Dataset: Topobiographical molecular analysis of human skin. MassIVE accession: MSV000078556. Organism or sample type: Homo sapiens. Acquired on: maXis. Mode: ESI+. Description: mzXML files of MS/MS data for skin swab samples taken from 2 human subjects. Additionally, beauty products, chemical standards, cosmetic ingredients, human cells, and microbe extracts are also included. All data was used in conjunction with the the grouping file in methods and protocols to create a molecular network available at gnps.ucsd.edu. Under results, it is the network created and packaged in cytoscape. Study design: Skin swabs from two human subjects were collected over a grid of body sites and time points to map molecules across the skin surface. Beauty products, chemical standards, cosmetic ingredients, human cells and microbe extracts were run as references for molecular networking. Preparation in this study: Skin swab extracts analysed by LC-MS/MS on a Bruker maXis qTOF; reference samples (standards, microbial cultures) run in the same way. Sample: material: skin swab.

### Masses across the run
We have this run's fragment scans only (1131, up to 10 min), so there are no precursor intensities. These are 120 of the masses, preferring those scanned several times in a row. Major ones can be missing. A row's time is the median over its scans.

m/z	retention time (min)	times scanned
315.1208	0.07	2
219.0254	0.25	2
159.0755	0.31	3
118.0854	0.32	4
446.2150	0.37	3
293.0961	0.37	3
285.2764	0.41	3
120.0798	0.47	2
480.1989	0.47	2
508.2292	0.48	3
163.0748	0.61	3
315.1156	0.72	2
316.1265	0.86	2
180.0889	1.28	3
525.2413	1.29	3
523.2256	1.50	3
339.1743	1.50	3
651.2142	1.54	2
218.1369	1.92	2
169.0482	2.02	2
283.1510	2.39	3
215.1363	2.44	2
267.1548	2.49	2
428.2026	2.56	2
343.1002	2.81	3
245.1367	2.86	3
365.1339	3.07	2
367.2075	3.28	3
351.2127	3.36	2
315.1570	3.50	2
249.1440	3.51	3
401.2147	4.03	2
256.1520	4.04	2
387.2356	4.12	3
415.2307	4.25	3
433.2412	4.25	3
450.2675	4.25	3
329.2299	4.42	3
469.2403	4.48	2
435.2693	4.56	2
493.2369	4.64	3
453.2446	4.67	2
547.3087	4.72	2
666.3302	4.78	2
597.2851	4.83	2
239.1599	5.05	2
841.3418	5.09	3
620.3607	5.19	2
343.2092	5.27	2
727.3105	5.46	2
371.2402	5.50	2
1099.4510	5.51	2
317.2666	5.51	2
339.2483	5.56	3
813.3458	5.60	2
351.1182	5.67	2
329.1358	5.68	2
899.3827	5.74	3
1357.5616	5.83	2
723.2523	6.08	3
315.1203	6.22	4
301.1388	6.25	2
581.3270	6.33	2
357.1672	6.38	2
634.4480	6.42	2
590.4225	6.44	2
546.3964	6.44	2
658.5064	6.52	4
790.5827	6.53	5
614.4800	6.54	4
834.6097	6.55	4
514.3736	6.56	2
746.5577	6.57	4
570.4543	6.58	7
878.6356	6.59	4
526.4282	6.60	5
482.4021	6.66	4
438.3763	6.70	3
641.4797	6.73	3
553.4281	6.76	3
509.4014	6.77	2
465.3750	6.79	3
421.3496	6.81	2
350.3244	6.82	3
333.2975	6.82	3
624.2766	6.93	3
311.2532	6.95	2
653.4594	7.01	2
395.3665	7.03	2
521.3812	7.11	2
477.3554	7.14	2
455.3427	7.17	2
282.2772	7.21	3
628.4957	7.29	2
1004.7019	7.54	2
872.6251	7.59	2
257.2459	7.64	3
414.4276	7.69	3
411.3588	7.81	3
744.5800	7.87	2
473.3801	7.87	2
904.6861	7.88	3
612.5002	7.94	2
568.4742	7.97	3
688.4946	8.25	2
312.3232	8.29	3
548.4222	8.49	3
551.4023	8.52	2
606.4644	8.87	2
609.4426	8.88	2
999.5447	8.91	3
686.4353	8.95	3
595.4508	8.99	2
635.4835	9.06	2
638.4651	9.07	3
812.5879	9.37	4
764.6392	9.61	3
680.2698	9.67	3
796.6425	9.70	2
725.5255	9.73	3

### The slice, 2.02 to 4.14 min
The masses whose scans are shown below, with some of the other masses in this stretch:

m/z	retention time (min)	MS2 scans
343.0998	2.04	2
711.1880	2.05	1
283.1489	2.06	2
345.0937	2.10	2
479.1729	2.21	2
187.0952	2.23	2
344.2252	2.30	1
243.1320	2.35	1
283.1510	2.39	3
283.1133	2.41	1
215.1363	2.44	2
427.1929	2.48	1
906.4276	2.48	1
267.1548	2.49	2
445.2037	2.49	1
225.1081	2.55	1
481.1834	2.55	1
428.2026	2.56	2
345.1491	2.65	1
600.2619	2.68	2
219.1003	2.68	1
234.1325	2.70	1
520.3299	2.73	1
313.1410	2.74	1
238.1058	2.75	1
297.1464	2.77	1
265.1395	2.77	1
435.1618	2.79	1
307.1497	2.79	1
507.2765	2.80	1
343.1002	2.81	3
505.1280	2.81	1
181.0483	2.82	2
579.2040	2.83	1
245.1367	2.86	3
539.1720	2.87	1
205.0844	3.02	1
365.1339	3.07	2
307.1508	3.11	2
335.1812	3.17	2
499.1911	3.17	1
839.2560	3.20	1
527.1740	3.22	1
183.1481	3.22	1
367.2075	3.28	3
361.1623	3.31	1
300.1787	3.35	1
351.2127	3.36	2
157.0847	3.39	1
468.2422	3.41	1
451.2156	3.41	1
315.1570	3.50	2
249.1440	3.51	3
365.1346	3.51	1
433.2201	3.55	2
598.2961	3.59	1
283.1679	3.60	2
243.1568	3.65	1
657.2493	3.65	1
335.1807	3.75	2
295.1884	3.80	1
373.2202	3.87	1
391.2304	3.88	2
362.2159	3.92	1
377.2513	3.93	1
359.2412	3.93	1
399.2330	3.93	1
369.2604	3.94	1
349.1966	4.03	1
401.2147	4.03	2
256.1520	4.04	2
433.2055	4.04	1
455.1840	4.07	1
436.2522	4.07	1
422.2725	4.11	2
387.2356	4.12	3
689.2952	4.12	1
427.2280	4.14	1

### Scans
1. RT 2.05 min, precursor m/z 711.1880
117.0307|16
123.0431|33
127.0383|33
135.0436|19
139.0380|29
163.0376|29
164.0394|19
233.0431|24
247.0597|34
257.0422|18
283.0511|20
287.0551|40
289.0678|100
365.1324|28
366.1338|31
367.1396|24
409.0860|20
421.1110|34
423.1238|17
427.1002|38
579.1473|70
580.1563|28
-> Neutral losses: C5H8O4 to 579.1473. Peaks explained: 579.1473 C30H27O12+, 427.1002 C22H19O9+, 421.1110 C20H21O10+, 289.0678 C15H13O6+, 287.0551 C15H11O6+, 247.0597 C13H11O5+. Best ion formula, uncertain: C35H35O16+.

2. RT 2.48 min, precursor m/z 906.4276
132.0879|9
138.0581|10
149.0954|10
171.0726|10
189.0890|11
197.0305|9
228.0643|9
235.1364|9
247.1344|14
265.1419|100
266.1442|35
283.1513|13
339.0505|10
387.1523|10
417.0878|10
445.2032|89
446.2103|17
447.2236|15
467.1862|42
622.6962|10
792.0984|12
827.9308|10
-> Tentatively dihydrophaseic acid 4-O-glucoside, CC(C=CC1(O)C2(C)COC1(C)CC(OC1OC(CO)C(O)C(O)C1O)C2)=CC(=O)O or a related isomer (C21H32O10, [2M+NH4]+). Another ion of the same compound would help confirm this.

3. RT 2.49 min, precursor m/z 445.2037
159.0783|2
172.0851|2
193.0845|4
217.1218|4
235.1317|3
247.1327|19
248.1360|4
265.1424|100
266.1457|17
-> Comes out with scan 2, and together they fit one molecule, C21H32O10, as [2M+NH4]+ there and [M+H]+ here. Neutral losses: C6H12O6 to 265.1424. Fragments: 265.1424 C15H21O4+, 247.1327 C15H19O3+. Likely dihydrophaseic acid 4-O-glucoside, CC(C=CC1(O)C2(C)COC1(C)CC(OC1OC(CO)C(O)C(O)C1O)C2)=CC(=O)O or a close isomer (C21H32O10, [M+H]+). Likely class: Prenol lipids.

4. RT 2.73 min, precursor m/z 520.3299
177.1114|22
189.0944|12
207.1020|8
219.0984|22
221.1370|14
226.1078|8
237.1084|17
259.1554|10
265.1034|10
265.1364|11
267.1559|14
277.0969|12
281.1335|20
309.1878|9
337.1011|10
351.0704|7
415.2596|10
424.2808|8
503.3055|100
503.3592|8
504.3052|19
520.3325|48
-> Neutral losses: NH3 to 503.3055. [M+NH4]+ of C22H46O12, probably undecaethylene glycol, OCCOCCOCCOCCOCCOCCOCCOCCOCCOCCOCCO. Likely class: Organooxygen compounds. This scan alone may not settle the call.
Structure candidates for C22H46O12 [M+NH4]+, most likely first:
- 0.76 undecaethylene glycol, OCCOCCOCCOCCOCCOCCOCCOCCOCCOCCOCCO
- 0.24 other

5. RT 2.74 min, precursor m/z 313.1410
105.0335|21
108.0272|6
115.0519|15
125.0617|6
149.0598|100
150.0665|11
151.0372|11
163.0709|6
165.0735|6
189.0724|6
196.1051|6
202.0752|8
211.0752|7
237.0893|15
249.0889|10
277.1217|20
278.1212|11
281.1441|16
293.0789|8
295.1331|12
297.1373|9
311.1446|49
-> The ion is C19H21O4+. This scan alone may not settle the call.

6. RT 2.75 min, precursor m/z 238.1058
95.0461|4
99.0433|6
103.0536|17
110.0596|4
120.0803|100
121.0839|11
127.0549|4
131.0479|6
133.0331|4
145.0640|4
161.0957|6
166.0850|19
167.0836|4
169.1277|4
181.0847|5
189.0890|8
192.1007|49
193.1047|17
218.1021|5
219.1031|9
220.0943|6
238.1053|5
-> Neutral losses: CH2O2 to 192.1007. Assigned ions: 192.1007 C11H14NO2+, 166.0850 C9H12NO2+, 120.0803 C8H10N+, 103.0536 C8H7+. Likely formula C12H15NO4 ([M+H]+, ion C12H16NO4+).
Structure candidates for C12H15NO4 [M+H]+, most likely first:
- 0.22 N-lactoyl-phenylalanine, CC(O)C(=O)NC(Cc1ccccc1)C(=O)O
- 0.06 2-(ethoxycarbonylamino)-3-phenylpropanoic acid, CCOC(=O)NC(Cc1ccccc1)C(=O)O
- 0.04 2-[(2-methoxyacetyl)amino]-3-phenylpropanoic acid, COCC(=O)NC(Cc1ccccc1)C(=O)O
- 0.04 3-hydroxypropionyl phenylalanine, O=C(CCO)NC(Cc1ccccc1)C(=O)O
- 0.64 other

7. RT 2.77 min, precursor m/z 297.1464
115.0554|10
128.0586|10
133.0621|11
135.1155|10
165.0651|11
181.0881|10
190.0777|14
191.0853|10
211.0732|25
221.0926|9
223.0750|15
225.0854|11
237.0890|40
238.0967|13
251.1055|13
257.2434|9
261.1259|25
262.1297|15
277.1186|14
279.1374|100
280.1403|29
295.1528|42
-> Neutral losses: 2 H2O to 261.1259, C2H6O to 251.1055. Best ion formula, uncertain: C19H21O3+. This scan alone may not settle the call.

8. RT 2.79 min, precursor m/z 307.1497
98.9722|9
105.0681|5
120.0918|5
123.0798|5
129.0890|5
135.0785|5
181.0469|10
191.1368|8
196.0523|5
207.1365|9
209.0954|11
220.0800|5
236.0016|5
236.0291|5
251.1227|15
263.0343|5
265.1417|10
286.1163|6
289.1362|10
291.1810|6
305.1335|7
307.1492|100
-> Neutral losses: H2O to 289.1362. Best ion formula, uncertain: C15H24NaO5+. This spectrum alone may not be enough to confirm it.

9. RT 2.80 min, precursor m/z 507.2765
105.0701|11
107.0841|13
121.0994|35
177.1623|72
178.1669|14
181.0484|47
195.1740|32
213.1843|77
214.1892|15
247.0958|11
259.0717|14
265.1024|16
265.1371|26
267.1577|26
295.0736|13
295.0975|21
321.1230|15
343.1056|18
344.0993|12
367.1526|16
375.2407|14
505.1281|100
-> Likely formula C24H42O11 ([M+H]+, ion C24H43O11+). This scan alone may not settle the call.

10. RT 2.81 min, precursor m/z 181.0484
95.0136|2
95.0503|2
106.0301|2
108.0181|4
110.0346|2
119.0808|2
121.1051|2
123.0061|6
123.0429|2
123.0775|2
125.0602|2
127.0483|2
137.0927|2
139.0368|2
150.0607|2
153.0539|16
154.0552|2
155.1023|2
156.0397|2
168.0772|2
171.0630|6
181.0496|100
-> Neutral losses: CO to 153.0539, C2H2O to 139.0368. Likely formula C9H8O4 ([M+H]+, ion C9H9O4+). This scan alone may not settle the call.
Structure candidates for C9H8O4 [M+H]+, most likely first:
- 0.21 COc1cc(C=O)cc2c1OCO2
- 0.03 5-hydroxy-7-methoxy-3H-1-benzofuran-2-one, COc1cc(O)cc2c1OC(=O)C2
- 0.76 other

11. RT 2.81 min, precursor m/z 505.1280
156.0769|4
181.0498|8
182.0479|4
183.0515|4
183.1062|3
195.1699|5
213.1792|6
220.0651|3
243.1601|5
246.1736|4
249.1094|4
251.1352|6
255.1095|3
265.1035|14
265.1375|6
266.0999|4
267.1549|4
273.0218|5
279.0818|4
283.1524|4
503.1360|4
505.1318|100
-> Best ion formula, uncertain: C22H26NaO12+. Another ion of the same compound would help confirm this.

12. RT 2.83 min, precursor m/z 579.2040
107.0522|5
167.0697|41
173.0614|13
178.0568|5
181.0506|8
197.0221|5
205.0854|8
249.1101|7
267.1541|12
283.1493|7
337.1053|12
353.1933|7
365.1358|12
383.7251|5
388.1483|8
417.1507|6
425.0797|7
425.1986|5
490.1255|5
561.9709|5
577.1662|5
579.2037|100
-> Neutral losses: C6H10O5 to 417.1507. Best ion formula, uncertain: C28H35O13+. Another ion of the same compound would help confirm this.

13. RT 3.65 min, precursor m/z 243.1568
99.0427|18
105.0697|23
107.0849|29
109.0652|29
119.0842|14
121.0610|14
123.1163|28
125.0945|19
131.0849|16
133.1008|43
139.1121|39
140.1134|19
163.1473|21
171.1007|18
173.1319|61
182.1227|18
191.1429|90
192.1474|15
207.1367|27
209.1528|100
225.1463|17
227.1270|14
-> Neutral losses: H2O to 225.1463, 2 H2O to 207.1367. Assigned product ions: 139.1121 C9H15O+, 133.1008 C10H13+, 109.0652 C7H9O+, 107.0849 C8H11+. Best ion formula, uncertain: C13H23O4+.

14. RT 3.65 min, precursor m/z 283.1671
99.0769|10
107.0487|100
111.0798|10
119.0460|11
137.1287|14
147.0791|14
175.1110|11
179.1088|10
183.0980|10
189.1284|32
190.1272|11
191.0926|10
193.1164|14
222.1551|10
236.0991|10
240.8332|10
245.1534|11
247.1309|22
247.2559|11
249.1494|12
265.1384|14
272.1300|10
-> Best ion formula, uncertain: C19H23O2+. This scan alone may not settle the call.

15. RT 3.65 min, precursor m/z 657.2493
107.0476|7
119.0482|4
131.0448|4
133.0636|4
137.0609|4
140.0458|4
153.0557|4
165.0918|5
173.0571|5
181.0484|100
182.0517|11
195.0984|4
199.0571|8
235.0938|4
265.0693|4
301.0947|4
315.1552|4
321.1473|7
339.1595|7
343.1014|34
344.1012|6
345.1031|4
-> Likely formula C34H40O13 ([M+H]+, ion C34H41O13+).
Structure candidates for C34H40O13 [M+H]+, most likely first:
- 0.12 COc1cc(C(=O)OCC2OC(OC(CCc3ccc(O)cc3)CC(=O)CCc3ccc(O)cc3)C(O)C(O)C2O)cc(OC)c1O (in silico)
- 0.88 other

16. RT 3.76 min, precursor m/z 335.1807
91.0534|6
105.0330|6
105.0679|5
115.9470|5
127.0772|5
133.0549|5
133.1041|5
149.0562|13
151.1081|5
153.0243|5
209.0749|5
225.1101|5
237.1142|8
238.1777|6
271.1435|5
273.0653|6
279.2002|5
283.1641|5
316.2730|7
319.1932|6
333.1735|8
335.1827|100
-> Best ion formula, uncertain: C17H28NaO5+. Another ion of the same compound would help confirm this.

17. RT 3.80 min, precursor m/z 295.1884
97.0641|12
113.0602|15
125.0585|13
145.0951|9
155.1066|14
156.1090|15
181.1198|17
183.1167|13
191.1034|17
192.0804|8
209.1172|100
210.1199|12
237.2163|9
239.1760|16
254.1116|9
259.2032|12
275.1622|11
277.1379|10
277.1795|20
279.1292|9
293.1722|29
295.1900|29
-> Best ion formula, uncertain: C17H27O4+. This scan alone may not settle the call.

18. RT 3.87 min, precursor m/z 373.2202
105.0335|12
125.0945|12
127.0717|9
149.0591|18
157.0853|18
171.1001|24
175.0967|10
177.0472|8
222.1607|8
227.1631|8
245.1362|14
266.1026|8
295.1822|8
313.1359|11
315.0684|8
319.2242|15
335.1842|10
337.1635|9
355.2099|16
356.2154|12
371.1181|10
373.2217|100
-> Neutral losses: H2O to 355.2099, C6H10O4 to 227.1631. The ion is C19H33O7+. Another ion of the same compound would help confirm this.

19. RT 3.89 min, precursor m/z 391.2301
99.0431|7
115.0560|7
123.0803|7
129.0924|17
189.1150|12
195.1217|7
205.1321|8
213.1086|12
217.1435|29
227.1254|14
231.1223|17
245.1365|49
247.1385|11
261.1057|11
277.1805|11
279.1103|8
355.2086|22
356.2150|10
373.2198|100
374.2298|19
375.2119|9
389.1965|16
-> Neutral losses: H2O to 373.2198, 2 H2O to 355.2086. Best ion formula, uncertain: C19H35O8+.

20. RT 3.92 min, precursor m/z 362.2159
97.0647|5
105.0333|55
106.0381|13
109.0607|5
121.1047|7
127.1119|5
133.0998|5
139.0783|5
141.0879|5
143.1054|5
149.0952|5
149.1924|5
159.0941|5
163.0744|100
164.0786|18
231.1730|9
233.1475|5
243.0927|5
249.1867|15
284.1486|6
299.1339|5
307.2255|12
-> Best ion formula, uncertain: C17H32NO7+. This spectrum alone may not be enough to confirm it.

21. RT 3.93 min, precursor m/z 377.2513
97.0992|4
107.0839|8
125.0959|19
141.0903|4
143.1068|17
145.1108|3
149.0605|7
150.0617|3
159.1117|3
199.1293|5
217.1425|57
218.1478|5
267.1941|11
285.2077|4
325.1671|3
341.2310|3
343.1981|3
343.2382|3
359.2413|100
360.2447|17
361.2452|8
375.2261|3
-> Neutral losses: H2O to 359.2413. Peaks explained: 359.2413 C19H35O6+, 217.1425 C11H21O4+, 125.0959 C8H13O+. Best ion formula, uncertain: C19H37O7+.

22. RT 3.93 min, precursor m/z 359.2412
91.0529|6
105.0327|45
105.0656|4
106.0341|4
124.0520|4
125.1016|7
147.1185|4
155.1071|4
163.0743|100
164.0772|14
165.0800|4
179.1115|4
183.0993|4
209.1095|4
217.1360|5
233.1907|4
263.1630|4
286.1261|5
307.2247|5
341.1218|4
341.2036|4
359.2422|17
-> Best ion formula, uncertain: C19H35O6+.

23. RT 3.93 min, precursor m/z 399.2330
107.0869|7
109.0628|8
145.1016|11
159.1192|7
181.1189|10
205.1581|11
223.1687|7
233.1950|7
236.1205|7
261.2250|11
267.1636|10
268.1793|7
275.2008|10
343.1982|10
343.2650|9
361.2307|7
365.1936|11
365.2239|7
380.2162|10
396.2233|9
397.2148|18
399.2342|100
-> The ion is C19H36NaO7+. Another ion of the same compound would help confirm this.

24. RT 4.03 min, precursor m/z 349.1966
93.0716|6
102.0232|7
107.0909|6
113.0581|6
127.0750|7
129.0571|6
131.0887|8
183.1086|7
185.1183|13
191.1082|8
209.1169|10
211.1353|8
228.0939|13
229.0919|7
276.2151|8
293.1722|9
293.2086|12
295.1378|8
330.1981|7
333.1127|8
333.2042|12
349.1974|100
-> Best ion formula, uncertain: C18H30NaO5+. Another ion of the same compound would help confirm this.

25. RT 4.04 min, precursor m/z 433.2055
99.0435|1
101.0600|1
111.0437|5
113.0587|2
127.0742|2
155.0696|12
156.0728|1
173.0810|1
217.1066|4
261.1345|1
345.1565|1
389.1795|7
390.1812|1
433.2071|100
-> Fragments: 389.1795 C18H29O9+, 155.0696 C8H11O3+, 111.0437 C6H7O2+. [M+H]+ of C20H32O10; best candidate, uncertain: 1,4,7,14,17,20-hexaoxacyclohexacosane-8,13,21,26-tetrone, O=C1CCCCC(=O)OCCOCCOC(=O)CCCCC(=O)OCCOCCO1.
Structure candidates for C20H32O10 [M+H]+, most likely first:
- 0.65 1,4,7,14,17,20-hexaoxacyclohexacosane-8,13,21,26-tetrone, O=C1CCCCC(=O)OCCOCCOC(=O)CCCCC(=O)OCCOCCO1
- 0.35 other

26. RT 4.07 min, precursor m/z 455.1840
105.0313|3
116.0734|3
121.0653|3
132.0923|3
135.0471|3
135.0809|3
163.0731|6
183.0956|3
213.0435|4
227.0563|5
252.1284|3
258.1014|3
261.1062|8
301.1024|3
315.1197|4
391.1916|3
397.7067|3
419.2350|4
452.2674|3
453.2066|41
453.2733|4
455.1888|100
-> Appears at about the same time as scan 25, and the two masses fit one molecule, C20H32O10, as [M+H]+ there and [M+Na]+ here. That would make the ion C20H32NaO10+.

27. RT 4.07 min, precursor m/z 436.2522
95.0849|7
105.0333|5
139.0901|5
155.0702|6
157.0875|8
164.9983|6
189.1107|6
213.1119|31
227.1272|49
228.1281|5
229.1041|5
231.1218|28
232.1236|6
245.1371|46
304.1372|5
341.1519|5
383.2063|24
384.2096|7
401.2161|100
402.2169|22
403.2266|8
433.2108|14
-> Neutral losses: H2O + NH3 to 401.2161. Assigned ions: 401.2161 C20H33O8+, 227.1272 C12H19O4+. Best ion formula, uncertain: C20H38NO9+.

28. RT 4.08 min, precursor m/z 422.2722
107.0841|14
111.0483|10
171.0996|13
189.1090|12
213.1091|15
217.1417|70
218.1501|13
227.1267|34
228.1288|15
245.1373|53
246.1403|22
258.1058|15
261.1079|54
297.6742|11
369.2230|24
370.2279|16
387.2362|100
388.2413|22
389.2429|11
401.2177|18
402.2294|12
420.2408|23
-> Neutral losses: H2O + NH3 to 387.2362. Fragment formulas: 387.2362 C21H33F2O4+, 217.1417 C11H21O4+. Best ion formula, uncertain: C21H38F2NO5+.
Structure candidates for C21H34F2O5 [M+NH4]+, most likely first:
- 0.47 cobiprostone, CCC(C)CC(F)(F)C1(O)CCC2C(CC(=O)C2CCCCCCC(=O)O)O1
- 0.53 other

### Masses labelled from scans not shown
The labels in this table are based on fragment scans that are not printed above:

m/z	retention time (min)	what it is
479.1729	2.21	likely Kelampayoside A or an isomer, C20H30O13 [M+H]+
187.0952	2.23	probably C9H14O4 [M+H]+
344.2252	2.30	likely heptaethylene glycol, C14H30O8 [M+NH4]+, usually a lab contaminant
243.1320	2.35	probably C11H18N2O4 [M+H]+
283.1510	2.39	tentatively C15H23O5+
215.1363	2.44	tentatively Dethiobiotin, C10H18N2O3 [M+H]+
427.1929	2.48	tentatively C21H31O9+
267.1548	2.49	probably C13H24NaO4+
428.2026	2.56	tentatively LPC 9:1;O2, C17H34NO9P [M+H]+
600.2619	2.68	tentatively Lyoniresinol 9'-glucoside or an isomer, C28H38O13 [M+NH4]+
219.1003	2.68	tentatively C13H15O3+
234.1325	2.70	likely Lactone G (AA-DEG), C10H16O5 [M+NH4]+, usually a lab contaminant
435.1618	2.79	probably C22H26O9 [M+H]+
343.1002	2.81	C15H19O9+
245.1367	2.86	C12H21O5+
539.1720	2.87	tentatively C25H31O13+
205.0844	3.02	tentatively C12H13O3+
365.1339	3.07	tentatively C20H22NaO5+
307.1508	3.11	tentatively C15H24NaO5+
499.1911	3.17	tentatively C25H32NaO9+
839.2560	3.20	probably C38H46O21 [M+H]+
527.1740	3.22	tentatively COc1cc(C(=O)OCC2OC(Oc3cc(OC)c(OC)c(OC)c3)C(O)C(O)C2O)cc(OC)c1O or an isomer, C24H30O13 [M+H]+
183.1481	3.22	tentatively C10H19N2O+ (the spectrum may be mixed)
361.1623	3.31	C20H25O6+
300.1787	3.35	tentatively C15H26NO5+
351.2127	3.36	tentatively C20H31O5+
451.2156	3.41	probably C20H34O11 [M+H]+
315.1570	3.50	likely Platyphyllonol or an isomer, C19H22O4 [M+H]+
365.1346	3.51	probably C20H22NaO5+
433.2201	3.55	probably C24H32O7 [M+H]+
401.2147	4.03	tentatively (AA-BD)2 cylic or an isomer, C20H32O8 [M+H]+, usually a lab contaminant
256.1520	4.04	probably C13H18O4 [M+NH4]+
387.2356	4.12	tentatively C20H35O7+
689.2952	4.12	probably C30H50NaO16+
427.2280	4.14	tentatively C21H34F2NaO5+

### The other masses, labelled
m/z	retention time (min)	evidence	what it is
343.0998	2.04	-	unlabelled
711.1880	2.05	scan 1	tentatively C35H35O16+
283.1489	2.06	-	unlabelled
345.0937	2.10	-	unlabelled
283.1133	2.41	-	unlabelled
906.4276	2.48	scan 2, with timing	probably [2M+NH4]+ of the molecule that gives 445.2037 (likely dihydrophaseic acid 4-O-glucoside or an isomer)
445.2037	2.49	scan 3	likely dihydrophaseic acid 4-O-glucoside or an isomer, C21H32O10 [M+H]+
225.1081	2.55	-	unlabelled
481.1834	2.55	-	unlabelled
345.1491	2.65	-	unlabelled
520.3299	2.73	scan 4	likely undecaethylene glycol, C22H46O12 [M+NH4]+, usually a lab contaminant
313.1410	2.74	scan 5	probably C19H21O4+
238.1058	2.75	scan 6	probably C12H15NO4 [M+H]+
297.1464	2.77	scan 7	tentatively C19H21O3+
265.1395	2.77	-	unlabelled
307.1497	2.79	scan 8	tentatively C15H24NaO5+
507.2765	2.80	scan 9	probably C24H42O11 [M+H]+
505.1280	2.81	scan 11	tentatively C22H26NaO12+
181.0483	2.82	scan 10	probably C9H8O4 [M+H]+
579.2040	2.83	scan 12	tentatively C28H35O13+
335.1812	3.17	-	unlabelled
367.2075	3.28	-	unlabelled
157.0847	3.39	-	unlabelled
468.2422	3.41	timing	probably [M+NH4]+ of the molecule that gives 451.2156 (C20H34O11)
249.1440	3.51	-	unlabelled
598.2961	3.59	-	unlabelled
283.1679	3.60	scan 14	tentatively C19H23O2+
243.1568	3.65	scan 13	tentatively C13H23O4+
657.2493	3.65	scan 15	probably C34H40O13 [M+H]+
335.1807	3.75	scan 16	tentatively C17H28NaO5+
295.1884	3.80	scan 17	tentatively C17H27O4+
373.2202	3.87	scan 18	probably C19H33O7+
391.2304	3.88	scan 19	tentatively C19H35O8+
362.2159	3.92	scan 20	tentatively C17H32NO7+
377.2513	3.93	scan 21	tentatively C19H37O7+
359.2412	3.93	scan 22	tentatively C19H35O6+
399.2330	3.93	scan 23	probably C19H36NaO7+
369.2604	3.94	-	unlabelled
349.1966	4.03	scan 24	tentatively C18H30NaO5+
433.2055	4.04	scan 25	tentatively 1,4,7,14,17,20-hexaoxacyclohexacosane-8,13,21,26-tetrone, C20H32O10 [M+H]+, usually a lab contaminant
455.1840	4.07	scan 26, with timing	probably [M+Na]+ of the molecule that gives 433.2055 (C20H32O10), usually a lab contaminant
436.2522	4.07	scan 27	tentatively C20H38NO9+
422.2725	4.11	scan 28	tentatively C21H38F2NO5+

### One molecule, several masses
- At 2.49 min, 2 masses probably come from one molecule, likely dihydrophaseic acid 4-O-glucoside or an isomer (C21H32O10): 445.2037 [M+H]+ and 906.4276 [2M+NH4]+.
- At 3.41 min, 2 masses probably come from one molecule, C20H34O11: 451.2156 [M+H]+ and 468.2422 [M+NH4]+.
- At 4.04 min, 2 masses probably come from one molecule, tentatively 1,4,7,14,17,20-hexaoxacyclohexacosane-8,13,21,26-tetrone (C20H32O10), usually a lab contaminant: 433.2055 [M+H]+ and 455.1840 [M+Na]+.